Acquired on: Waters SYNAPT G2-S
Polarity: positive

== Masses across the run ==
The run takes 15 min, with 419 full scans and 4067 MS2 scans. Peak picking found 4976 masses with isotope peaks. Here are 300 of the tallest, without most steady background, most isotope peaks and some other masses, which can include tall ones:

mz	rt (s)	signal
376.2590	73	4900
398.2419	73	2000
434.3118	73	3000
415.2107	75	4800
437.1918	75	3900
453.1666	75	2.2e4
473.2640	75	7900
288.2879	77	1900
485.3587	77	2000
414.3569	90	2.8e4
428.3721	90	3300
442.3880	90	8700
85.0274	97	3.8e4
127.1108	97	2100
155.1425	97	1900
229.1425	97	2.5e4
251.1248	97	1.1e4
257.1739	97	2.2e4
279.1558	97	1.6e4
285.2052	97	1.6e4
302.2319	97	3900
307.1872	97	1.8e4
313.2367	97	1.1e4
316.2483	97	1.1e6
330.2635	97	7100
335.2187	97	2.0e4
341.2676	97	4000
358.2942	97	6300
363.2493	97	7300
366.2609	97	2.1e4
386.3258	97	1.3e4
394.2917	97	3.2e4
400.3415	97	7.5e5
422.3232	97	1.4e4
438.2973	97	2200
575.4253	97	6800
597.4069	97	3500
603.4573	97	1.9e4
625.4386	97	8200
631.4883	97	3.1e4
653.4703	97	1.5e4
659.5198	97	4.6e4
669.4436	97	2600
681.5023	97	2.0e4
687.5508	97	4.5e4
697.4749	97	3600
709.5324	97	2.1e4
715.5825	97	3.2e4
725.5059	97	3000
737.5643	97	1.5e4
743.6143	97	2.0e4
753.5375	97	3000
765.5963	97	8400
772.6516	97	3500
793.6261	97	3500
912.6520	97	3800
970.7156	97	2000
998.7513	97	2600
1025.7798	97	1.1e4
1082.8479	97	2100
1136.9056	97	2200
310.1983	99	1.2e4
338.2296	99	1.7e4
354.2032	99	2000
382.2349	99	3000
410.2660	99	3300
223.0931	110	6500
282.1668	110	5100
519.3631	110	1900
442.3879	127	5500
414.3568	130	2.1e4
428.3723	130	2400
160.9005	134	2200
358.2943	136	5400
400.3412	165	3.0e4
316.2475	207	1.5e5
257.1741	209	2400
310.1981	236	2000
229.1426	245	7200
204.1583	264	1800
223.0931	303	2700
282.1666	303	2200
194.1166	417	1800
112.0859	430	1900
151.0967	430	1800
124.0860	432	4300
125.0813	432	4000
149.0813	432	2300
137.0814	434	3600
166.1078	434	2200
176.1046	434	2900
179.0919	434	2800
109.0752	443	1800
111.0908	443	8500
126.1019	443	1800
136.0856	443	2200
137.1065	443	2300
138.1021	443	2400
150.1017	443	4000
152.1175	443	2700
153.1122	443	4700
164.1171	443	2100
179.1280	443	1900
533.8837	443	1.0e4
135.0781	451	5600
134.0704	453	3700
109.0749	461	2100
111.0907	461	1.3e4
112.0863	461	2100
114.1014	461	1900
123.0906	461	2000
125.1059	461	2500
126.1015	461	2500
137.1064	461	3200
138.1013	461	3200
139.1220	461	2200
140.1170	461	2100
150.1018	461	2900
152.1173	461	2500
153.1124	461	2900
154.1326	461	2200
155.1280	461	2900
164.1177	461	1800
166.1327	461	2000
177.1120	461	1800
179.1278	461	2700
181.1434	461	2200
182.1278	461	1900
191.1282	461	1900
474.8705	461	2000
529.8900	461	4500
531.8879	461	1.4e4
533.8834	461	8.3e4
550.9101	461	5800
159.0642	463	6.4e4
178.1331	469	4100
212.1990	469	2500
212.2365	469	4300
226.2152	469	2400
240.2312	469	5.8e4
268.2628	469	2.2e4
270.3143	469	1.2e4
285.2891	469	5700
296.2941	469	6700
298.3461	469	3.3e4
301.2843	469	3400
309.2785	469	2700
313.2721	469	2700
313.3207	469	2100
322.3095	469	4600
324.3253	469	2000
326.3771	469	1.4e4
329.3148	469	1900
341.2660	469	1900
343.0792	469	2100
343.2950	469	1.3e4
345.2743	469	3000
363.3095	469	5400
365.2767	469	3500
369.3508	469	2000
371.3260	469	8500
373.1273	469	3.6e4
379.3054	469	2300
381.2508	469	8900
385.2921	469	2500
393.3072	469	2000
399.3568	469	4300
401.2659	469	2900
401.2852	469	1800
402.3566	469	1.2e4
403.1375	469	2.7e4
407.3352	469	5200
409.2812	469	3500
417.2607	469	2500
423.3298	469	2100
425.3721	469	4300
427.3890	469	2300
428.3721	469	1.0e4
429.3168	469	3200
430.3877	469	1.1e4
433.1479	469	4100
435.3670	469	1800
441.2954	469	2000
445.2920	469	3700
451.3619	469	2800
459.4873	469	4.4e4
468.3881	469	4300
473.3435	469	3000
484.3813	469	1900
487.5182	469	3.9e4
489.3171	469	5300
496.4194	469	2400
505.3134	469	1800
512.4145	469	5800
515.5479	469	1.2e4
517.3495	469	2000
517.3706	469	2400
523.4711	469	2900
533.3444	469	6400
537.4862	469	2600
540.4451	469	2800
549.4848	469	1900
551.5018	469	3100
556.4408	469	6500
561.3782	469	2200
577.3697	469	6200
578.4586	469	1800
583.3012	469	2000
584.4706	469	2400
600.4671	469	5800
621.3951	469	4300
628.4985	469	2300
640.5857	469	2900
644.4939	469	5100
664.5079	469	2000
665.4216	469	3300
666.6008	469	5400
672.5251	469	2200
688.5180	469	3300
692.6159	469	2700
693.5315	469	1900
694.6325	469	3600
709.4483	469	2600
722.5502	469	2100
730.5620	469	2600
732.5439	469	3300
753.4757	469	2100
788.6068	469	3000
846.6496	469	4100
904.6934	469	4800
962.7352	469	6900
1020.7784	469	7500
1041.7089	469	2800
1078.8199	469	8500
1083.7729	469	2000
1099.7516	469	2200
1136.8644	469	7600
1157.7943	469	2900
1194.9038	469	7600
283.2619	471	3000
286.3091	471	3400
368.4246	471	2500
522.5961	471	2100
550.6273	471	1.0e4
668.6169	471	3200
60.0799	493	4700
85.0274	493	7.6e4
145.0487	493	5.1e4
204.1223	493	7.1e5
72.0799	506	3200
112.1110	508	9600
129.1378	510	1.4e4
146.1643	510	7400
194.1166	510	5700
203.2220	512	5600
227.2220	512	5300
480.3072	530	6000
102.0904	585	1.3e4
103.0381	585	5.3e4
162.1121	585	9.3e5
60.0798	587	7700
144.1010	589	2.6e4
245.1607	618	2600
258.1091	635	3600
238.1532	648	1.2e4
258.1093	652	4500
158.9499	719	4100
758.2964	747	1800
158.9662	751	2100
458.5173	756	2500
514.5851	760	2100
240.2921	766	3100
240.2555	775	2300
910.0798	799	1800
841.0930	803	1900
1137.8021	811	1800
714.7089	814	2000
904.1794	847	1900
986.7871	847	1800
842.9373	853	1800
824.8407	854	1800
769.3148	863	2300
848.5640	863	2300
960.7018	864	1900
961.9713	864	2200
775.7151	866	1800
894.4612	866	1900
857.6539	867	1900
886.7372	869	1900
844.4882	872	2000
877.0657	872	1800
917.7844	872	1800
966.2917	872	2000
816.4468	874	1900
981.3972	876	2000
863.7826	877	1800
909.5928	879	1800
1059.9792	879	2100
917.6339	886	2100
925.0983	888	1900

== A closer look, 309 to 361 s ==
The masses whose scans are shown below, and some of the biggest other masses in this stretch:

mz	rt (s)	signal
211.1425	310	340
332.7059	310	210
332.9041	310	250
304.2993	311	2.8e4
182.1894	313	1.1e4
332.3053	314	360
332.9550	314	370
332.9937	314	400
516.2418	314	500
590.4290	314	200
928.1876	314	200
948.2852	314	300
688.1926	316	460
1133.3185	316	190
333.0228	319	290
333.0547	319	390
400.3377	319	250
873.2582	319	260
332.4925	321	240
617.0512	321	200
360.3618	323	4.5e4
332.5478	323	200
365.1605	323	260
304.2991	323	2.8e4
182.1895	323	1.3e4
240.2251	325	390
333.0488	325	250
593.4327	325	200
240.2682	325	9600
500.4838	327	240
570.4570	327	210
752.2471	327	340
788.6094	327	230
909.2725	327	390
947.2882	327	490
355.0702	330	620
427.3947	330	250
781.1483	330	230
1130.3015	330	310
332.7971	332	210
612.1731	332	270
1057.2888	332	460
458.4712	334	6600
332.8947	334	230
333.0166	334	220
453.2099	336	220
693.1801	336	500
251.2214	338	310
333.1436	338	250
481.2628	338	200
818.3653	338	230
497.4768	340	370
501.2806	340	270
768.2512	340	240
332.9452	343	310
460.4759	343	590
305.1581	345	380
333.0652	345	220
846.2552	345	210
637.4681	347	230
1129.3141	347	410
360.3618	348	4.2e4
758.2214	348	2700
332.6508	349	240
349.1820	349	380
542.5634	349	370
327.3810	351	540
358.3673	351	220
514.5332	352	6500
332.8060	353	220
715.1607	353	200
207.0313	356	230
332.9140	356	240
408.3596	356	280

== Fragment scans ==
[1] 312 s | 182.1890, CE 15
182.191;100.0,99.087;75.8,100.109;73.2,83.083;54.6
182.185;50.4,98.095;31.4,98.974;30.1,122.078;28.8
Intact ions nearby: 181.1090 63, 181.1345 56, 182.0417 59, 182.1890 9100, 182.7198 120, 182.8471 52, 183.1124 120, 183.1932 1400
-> Tentative composition C12H24N+.

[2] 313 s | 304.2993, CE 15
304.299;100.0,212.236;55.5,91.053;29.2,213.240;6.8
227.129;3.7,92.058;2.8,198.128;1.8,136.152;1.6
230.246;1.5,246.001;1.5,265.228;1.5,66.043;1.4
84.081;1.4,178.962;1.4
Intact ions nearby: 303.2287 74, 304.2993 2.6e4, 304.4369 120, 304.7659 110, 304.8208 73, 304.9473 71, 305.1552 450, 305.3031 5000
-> Benzododecinium, CCCCCCCCCCCC[N+](C)(C)Cc1ccccc1 or a close isomer (C21H38N, [M]+). Confidence 0.91. Class: Benzene and substituted derivatives. A better scan would help confirm this.
Annotated peaks:
- 304.299 C21H38N+ (precursor)
- 212.236 C14H30N+
- 91.053 C7H7+

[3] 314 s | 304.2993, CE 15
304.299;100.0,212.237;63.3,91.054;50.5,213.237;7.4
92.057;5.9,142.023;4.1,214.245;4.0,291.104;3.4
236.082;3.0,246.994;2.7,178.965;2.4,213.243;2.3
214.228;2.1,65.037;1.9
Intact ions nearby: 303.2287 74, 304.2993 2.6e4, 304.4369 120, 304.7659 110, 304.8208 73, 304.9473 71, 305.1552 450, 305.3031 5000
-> Benzododecinium, CCCCCCCCCCCC[N+](C)(C)Cc1ccccc1 or a close isomer (C21H38N, [M]+). Confidence 0.91. Class: Benzene and substituted derivatives. A better scan would help confirm this.
Annotated peaks:
- 304.299 C21H38N+ (precursor)
- 212.237 C14H30N+
- 91.054 C7H7+

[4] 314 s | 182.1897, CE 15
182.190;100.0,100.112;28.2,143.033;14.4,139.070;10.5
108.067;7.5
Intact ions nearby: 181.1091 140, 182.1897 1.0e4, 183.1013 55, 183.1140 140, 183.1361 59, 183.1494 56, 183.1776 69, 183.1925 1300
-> Tentative composition C12H24N+.

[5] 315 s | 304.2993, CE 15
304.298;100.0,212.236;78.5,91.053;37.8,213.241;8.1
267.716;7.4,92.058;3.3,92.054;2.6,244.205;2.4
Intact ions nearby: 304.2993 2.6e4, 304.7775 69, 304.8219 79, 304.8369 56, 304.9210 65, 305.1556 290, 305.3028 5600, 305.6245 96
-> Benzododecinium, CCCCCCCCCCCC[N+](C)(C)Cc1ccccc1 or a close isomer (C21H38N, [M]+). Confidence 0.91. Class: Benzene and substituted derivatives. A better scan would help confirm this.
Annotated peaks:
- 304.298 C21H38N+ (precursor)
- 212.236 C14H30N+
- 91.053 C7H7+

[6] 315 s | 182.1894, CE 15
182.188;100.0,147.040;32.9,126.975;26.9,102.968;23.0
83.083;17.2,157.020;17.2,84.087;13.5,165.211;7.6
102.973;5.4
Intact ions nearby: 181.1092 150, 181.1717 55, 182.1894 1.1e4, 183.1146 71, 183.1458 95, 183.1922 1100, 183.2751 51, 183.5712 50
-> Composition C12H24N+; not identified further. A better scan would help confirm this. Much of the strong signal is not assigned to this ion.

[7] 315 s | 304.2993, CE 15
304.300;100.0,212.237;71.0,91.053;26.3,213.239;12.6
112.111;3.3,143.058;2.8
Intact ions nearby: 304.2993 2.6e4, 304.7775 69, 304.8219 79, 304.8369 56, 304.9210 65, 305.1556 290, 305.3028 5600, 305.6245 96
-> [M]+ of C21H38N; a weak lead is Benzododecinium, CCCCCCCCCCCC[N+](C)(C)Cc1ccccc1 or something close to it. Confidence 0.53. Class: Benzene and substituted derivatives.
Annotated peaks:
- 304.300 C21H38N+ (precursor)
- 212.237 C14H30N+
- 112.111 C7H14N+
- 91.053 C7H7+

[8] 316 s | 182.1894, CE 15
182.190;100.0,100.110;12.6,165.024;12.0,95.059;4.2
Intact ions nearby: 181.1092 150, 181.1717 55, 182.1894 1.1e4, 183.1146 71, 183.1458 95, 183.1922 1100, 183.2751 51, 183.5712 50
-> Tentative composition C12H24N+. A better scan would help confirm this.

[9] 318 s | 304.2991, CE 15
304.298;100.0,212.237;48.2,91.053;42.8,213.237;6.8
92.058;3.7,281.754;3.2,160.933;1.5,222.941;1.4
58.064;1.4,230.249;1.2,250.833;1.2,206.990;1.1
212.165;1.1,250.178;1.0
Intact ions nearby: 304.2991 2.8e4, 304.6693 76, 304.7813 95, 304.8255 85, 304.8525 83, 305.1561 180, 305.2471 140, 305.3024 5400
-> Benzododecinium, CCCCCCCCCCCC[N+](C)(C)Cc1ccccc1 or a close isomer (C21H38N, [M]+). Confidence 0.91. Class: Benzene and substituted derivatives. A better scan would help confirm this.
Annotated peaks:
- 304.298 C21H38N+ (precursor)
- 212.237 C14H30N+
- 91.053 C7H7+

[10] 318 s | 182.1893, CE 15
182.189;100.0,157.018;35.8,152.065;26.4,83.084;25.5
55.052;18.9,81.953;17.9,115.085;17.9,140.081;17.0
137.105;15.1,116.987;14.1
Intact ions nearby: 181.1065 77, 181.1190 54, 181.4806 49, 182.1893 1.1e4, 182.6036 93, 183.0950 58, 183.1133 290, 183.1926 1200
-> Tentative composition C12H24N+.

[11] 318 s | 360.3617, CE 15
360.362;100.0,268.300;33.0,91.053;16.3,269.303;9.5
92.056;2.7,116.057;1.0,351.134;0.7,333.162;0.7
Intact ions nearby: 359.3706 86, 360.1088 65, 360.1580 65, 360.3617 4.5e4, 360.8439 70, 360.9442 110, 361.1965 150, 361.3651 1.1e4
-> Likely Cetalkonium, CCCCCCCCCCCCCCCC[N+](C)(C)Cc1ccccc1 or a close isomer (C25H46N, [M]+). A better scan would help confirm this. Confidence 0.77.
Annotated peaks:
- 360.362 C25H46N+ (precursor)
- 268.300 C18H38N+
- 91.053 C7H7+

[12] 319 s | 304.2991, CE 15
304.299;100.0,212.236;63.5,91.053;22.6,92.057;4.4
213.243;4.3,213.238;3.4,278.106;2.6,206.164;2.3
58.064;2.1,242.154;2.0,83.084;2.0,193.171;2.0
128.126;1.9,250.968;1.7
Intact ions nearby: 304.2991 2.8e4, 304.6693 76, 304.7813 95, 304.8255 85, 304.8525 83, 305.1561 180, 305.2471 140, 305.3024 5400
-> [M]+ of C21H38N; a weak lead is Benzododecinium, CCCCCCCCCCCC[N+](C)(C)Cc1ccccc1 or something close to it. Confidence 0.51. Class: Benzene and substituted derivatives.
Annotated peaks:
- 304.299 C21H38N+ (precursor)
- 212.236 C14H30N+
- 91.053 C7H7+

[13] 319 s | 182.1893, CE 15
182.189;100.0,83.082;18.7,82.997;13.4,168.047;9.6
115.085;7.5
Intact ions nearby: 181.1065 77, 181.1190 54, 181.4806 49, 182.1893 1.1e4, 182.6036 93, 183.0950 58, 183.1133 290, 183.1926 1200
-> Tentative composition C12H24N+. A better scan would help confirm this.

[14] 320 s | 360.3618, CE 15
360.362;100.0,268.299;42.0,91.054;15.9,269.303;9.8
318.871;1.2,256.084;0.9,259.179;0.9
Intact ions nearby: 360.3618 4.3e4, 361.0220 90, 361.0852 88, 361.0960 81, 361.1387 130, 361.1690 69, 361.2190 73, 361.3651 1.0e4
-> Likely Cetalkonium, CCCCCCCCCCCCCCCC[N+](C)(C)Cc1ccccc1 or a close isomer (C25H46N, [M]+). A better scan would help confirm this. Confidence 0.77.
Annotated peaks:
- 360.362 C25H46N+ (precursor)
- 268.299 C18H38N+
- 91.054 C7H7+

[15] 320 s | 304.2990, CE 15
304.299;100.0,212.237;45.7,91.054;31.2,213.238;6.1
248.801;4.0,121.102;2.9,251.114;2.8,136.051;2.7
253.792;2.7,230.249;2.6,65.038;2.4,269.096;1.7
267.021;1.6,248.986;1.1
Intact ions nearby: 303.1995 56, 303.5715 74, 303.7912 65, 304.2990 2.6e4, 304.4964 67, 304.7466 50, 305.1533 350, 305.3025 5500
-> Benzododecinium, CCCCCCCCCCCC[N+](C)(C)Cc1ccccc1 or a close isomer (C21H38N, [M]+). Confidence 0.91. Class: Benzene and substituted derivatives. A better scan would help confirm this.
Annotated peaks:
- 304.299 C21H38N+ (precursor)
- 212.237 C14H30N+
- 121.102 C9H13+
- 91.054 C7H7+
- 65.038 C5H5+

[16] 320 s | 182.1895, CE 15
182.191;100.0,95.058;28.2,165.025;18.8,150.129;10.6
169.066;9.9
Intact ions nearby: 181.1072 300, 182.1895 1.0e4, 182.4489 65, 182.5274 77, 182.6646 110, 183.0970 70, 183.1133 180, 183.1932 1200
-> Tentative composition C12H24N+. A better scan would help confirm this.

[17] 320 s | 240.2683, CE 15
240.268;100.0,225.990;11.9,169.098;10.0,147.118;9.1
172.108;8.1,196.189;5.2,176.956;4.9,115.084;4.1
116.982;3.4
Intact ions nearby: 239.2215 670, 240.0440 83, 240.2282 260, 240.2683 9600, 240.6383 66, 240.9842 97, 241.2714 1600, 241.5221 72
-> Composition C16H34N+; not identified further. May be an in-source fragment.

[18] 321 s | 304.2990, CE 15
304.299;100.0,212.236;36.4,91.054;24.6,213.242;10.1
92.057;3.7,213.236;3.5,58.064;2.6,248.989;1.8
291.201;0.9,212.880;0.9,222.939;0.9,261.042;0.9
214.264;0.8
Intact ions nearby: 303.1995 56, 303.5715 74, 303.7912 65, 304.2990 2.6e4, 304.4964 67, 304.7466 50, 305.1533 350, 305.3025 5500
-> Benzododecinium, CCCCCCCCCCCC[N+](C)(C)Cc1ccccc1 or a close isomer (C21H38N, [M]+). Confidence 0.91. Class: Benzene and substituted derivatives. A better scan would help confirm this.
Annotated peaks:
- 304.299 C21H38N+ (precursor)
- 212.236 C14H30N+
- 91.054 C7H7+
- 58.064 C3H8N+

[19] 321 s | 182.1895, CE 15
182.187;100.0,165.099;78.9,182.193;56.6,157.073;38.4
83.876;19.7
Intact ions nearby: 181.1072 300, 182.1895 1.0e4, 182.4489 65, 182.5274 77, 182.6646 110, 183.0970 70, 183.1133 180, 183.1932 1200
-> Tentative composition C12H24N+. A better scan would help confirm this.

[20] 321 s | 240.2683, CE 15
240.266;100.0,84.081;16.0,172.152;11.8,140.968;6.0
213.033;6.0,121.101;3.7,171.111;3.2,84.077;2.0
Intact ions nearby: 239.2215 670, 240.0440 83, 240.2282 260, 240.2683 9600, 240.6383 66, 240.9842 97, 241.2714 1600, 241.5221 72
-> Composition C16H34N+; not identified further. May be an in-source fragment.

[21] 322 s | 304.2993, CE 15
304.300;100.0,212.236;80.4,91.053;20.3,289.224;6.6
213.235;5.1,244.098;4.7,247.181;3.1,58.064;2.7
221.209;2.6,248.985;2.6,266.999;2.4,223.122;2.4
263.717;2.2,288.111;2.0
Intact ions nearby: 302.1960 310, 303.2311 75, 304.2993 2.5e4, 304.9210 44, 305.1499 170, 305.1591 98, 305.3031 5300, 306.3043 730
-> Benzododecinium, CCCCCCCCCCCC[N+](C)(C)Cc1ccccc1 or a close isomer (C21H38N, [M]+). Confidence 0.91. Class: Benzene and substituted derivatives. A better scan would help confirm this.
Annotated peaks:
- 304.300 C21H38N+ (precursor)
- 212.236 C14H30N+
- 91.053 C7H7+

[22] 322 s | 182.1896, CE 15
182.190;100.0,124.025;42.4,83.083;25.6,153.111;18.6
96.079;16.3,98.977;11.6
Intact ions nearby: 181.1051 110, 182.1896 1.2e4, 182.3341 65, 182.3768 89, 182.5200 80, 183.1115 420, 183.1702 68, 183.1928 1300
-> Tentative composition C12H24N+. A better scan would help confirm this.

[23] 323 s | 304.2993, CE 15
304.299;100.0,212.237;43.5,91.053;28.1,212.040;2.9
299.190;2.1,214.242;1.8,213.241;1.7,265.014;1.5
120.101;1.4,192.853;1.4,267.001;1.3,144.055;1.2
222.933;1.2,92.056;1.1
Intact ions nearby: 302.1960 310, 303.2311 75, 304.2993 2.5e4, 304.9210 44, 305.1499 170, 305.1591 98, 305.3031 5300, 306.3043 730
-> Benzododecinium, CCCCCCCCCCCC[N+](C)(C)Cc1ccccc1 or a close isomer (C21H38N, [M]+). Confidence 0.91. Class: Benzene and substituted derivatives. A better scan would help confirm this.
Annotated peaks:
- 304.299 C21H38N+ (precursor)
- 212.237 C14H30N+
- 91.053 C7H7+

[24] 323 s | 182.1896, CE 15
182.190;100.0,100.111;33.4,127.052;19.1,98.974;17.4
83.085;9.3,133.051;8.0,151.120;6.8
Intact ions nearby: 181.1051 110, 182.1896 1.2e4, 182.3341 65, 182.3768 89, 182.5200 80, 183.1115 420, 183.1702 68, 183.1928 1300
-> Tentative composition C12H24N+.

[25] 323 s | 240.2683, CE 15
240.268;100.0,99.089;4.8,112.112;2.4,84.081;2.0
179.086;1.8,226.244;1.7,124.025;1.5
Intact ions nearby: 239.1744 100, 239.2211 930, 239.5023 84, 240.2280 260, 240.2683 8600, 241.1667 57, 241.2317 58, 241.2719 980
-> Composition C16H34N+; not identified further. May be an in-source fragment.

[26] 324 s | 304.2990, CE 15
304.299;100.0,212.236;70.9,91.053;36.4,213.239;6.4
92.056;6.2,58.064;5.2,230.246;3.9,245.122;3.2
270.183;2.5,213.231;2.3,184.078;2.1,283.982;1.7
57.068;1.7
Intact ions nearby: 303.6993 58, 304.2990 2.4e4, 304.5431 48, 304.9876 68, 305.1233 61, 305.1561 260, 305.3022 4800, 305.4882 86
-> Benzododecinium, CCCCCCCCCCCC[N+](C)(C)Cc1ccccc1 or a close isomer (C21H38N, [M]+). Confidence 0.91. Class: Benzene and substituted derivatives. A better scan would help confirm this.
Annotated peaks:
- 304.299 C21H38N+ (precursor)
- 212.236 C14H30N+
- 91.053 C7H7+
- 58.064 C3H8N+

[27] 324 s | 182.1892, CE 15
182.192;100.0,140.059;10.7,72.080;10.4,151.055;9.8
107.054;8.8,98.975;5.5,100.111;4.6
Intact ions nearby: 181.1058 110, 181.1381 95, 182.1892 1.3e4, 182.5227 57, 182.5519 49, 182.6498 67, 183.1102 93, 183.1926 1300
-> Tentative composition C12H24N+. A better scan would help confirm this.

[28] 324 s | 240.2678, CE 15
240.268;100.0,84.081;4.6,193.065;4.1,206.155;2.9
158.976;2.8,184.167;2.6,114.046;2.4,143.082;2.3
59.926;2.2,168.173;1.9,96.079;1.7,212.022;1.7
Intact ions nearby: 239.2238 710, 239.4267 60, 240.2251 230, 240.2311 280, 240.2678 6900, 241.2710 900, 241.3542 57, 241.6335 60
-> Composition C16H34N+; not identified further. May be an in-source fragment.

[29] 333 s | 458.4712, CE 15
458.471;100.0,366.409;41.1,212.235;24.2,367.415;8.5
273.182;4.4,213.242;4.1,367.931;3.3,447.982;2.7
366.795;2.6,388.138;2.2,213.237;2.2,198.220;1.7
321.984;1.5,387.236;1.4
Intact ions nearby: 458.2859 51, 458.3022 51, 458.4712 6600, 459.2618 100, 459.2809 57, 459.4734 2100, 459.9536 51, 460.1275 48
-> Ion C32H60N+, likely [M]+ of C32H60N; structure open. Confidence 0.92. Class: Benzene and substituted derivatives.
Annotated peaks:
- 458.471 C32H60N+ (precursor)
- 366.409 C25H52N+
- 212.235 C14H30N+
- 198.220 C13H28N+

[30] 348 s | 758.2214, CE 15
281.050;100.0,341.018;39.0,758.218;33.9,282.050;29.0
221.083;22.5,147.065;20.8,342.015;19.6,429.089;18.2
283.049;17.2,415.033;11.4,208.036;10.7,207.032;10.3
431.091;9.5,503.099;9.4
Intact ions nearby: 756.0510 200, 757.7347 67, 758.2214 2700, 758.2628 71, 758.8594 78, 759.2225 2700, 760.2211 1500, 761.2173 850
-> Likely siloxane background ion. Confidence 0.95.

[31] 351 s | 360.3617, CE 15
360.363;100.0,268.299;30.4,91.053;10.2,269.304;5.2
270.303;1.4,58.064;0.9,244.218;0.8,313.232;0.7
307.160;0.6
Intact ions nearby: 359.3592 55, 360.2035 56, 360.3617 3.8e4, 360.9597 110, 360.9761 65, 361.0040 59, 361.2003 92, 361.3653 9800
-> Composition C25H46N+; not identified further. Confidence 1.00. Class: Benzene and substituted derivatives.
Annotated peaks:
- 360.363 C25H46N+ (precursor)
- 268.299 C18H38N+
- 91.053 C7H7+

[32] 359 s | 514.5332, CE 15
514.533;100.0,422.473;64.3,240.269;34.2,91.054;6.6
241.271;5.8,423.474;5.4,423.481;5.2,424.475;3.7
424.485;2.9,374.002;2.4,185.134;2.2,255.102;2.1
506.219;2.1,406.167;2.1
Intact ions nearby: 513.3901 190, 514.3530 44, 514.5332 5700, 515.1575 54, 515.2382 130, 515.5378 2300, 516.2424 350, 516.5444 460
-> [M]+ of C36H68N; a weak lead is benzyl-methyl-di(tetradecyl)azanium, CCCCCCCCCCCCCC[N+](C)(CCCCCCCCCCCCCC)Cc1ccccc1 or something close to it. Confidence 0.51. Class: Benzene and substituted derivatives.
Annotated peaks:
- 514.533 C36H68N+ (precursor)
- 424.485 C29H62N+
- 422.473 C29H60N+
- 240.269 C16H34N+
- 91.054 C7H7+
Chance of each structure for C36H68N [M]+:
- benzyl-methyl-di(tetradecyl)azanium, CCCCCCCCCCCCCC[N+](C)(CCCCCCCCCCCCCC)Cc1ccccc1 0.19
- CCCCCCCCCCCCCCC[N+](C)(CCCCCCCCCCCCC)Cc1ccccc1 (in silico) 0.05
- other 0.76

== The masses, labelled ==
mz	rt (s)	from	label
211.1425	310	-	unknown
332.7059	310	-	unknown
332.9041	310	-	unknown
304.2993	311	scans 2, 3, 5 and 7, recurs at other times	likely Benzododecinium or an isomer, C21H38N [M]+, usually a lab contaminant (perhaps background, or a peak's tail)
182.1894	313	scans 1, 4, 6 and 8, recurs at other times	tentatively C12H24N+ (perhaps background, or a peak's tail)
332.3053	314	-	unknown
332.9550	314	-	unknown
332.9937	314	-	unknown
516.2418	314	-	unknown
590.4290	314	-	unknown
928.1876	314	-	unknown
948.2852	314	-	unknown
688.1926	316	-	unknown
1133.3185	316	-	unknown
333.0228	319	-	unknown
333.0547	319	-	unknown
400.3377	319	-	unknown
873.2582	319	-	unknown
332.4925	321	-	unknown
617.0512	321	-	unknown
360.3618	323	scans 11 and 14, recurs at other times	likely Cetalkonium or an isomer, C25H46N [M]+, usually a lab contaminant (perhaps background, or a peak's tail)
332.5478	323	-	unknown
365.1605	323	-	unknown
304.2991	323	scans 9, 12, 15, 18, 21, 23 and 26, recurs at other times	likely Benzododecinium or an isomer, C21H38N [M]+, usually a lab contaminant (perhaps background, or a peak's tail)
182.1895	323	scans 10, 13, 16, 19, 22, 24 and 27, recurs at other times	tentatively C12H24N+ (perhaps background, or a peak's tail)
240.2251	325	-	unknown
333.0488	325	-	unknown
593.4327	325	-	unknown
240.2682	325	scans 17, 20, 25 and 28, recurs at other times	probably C16H34N+ (perhaps background, or a peak's tail)
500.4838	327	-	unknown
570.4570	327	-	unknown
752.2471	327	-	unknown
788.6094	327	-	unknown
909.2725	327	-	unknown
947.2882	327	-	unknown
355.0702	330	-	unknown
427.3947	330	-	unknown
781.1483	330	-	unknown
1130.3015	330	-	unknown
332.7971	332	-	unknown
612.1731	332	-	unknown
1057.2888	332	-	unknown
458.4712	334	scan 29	probably C32H60N [M]+
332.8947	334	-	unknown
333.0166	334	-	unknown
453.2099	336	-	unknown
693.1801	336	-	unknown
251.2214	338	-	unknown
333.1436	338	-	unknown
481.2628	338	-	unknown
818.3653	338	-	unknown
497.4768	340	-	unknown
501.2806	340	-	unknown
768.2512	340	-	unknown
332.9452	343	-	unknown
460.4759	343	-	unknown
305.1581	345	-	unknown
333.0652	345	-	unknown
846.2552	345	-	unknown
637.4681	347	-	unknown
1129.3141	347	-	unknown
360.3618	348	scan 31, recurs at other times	C25H46N+ (perhaps background, or a peak's tail)
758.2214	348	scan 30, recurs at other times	probably a siloxane background ion (perhaps background, or a peak's tail)
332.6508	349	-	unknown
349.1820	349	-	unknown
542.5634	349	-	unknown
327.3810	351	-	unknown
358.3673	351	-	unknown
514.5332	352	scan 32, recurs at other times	tentatively benzyl-methyl-di(tetradecyl)azanium or an isomer, C36H68N [M]+, usually a lab contaminant (perhaps background, or a peak's tail)
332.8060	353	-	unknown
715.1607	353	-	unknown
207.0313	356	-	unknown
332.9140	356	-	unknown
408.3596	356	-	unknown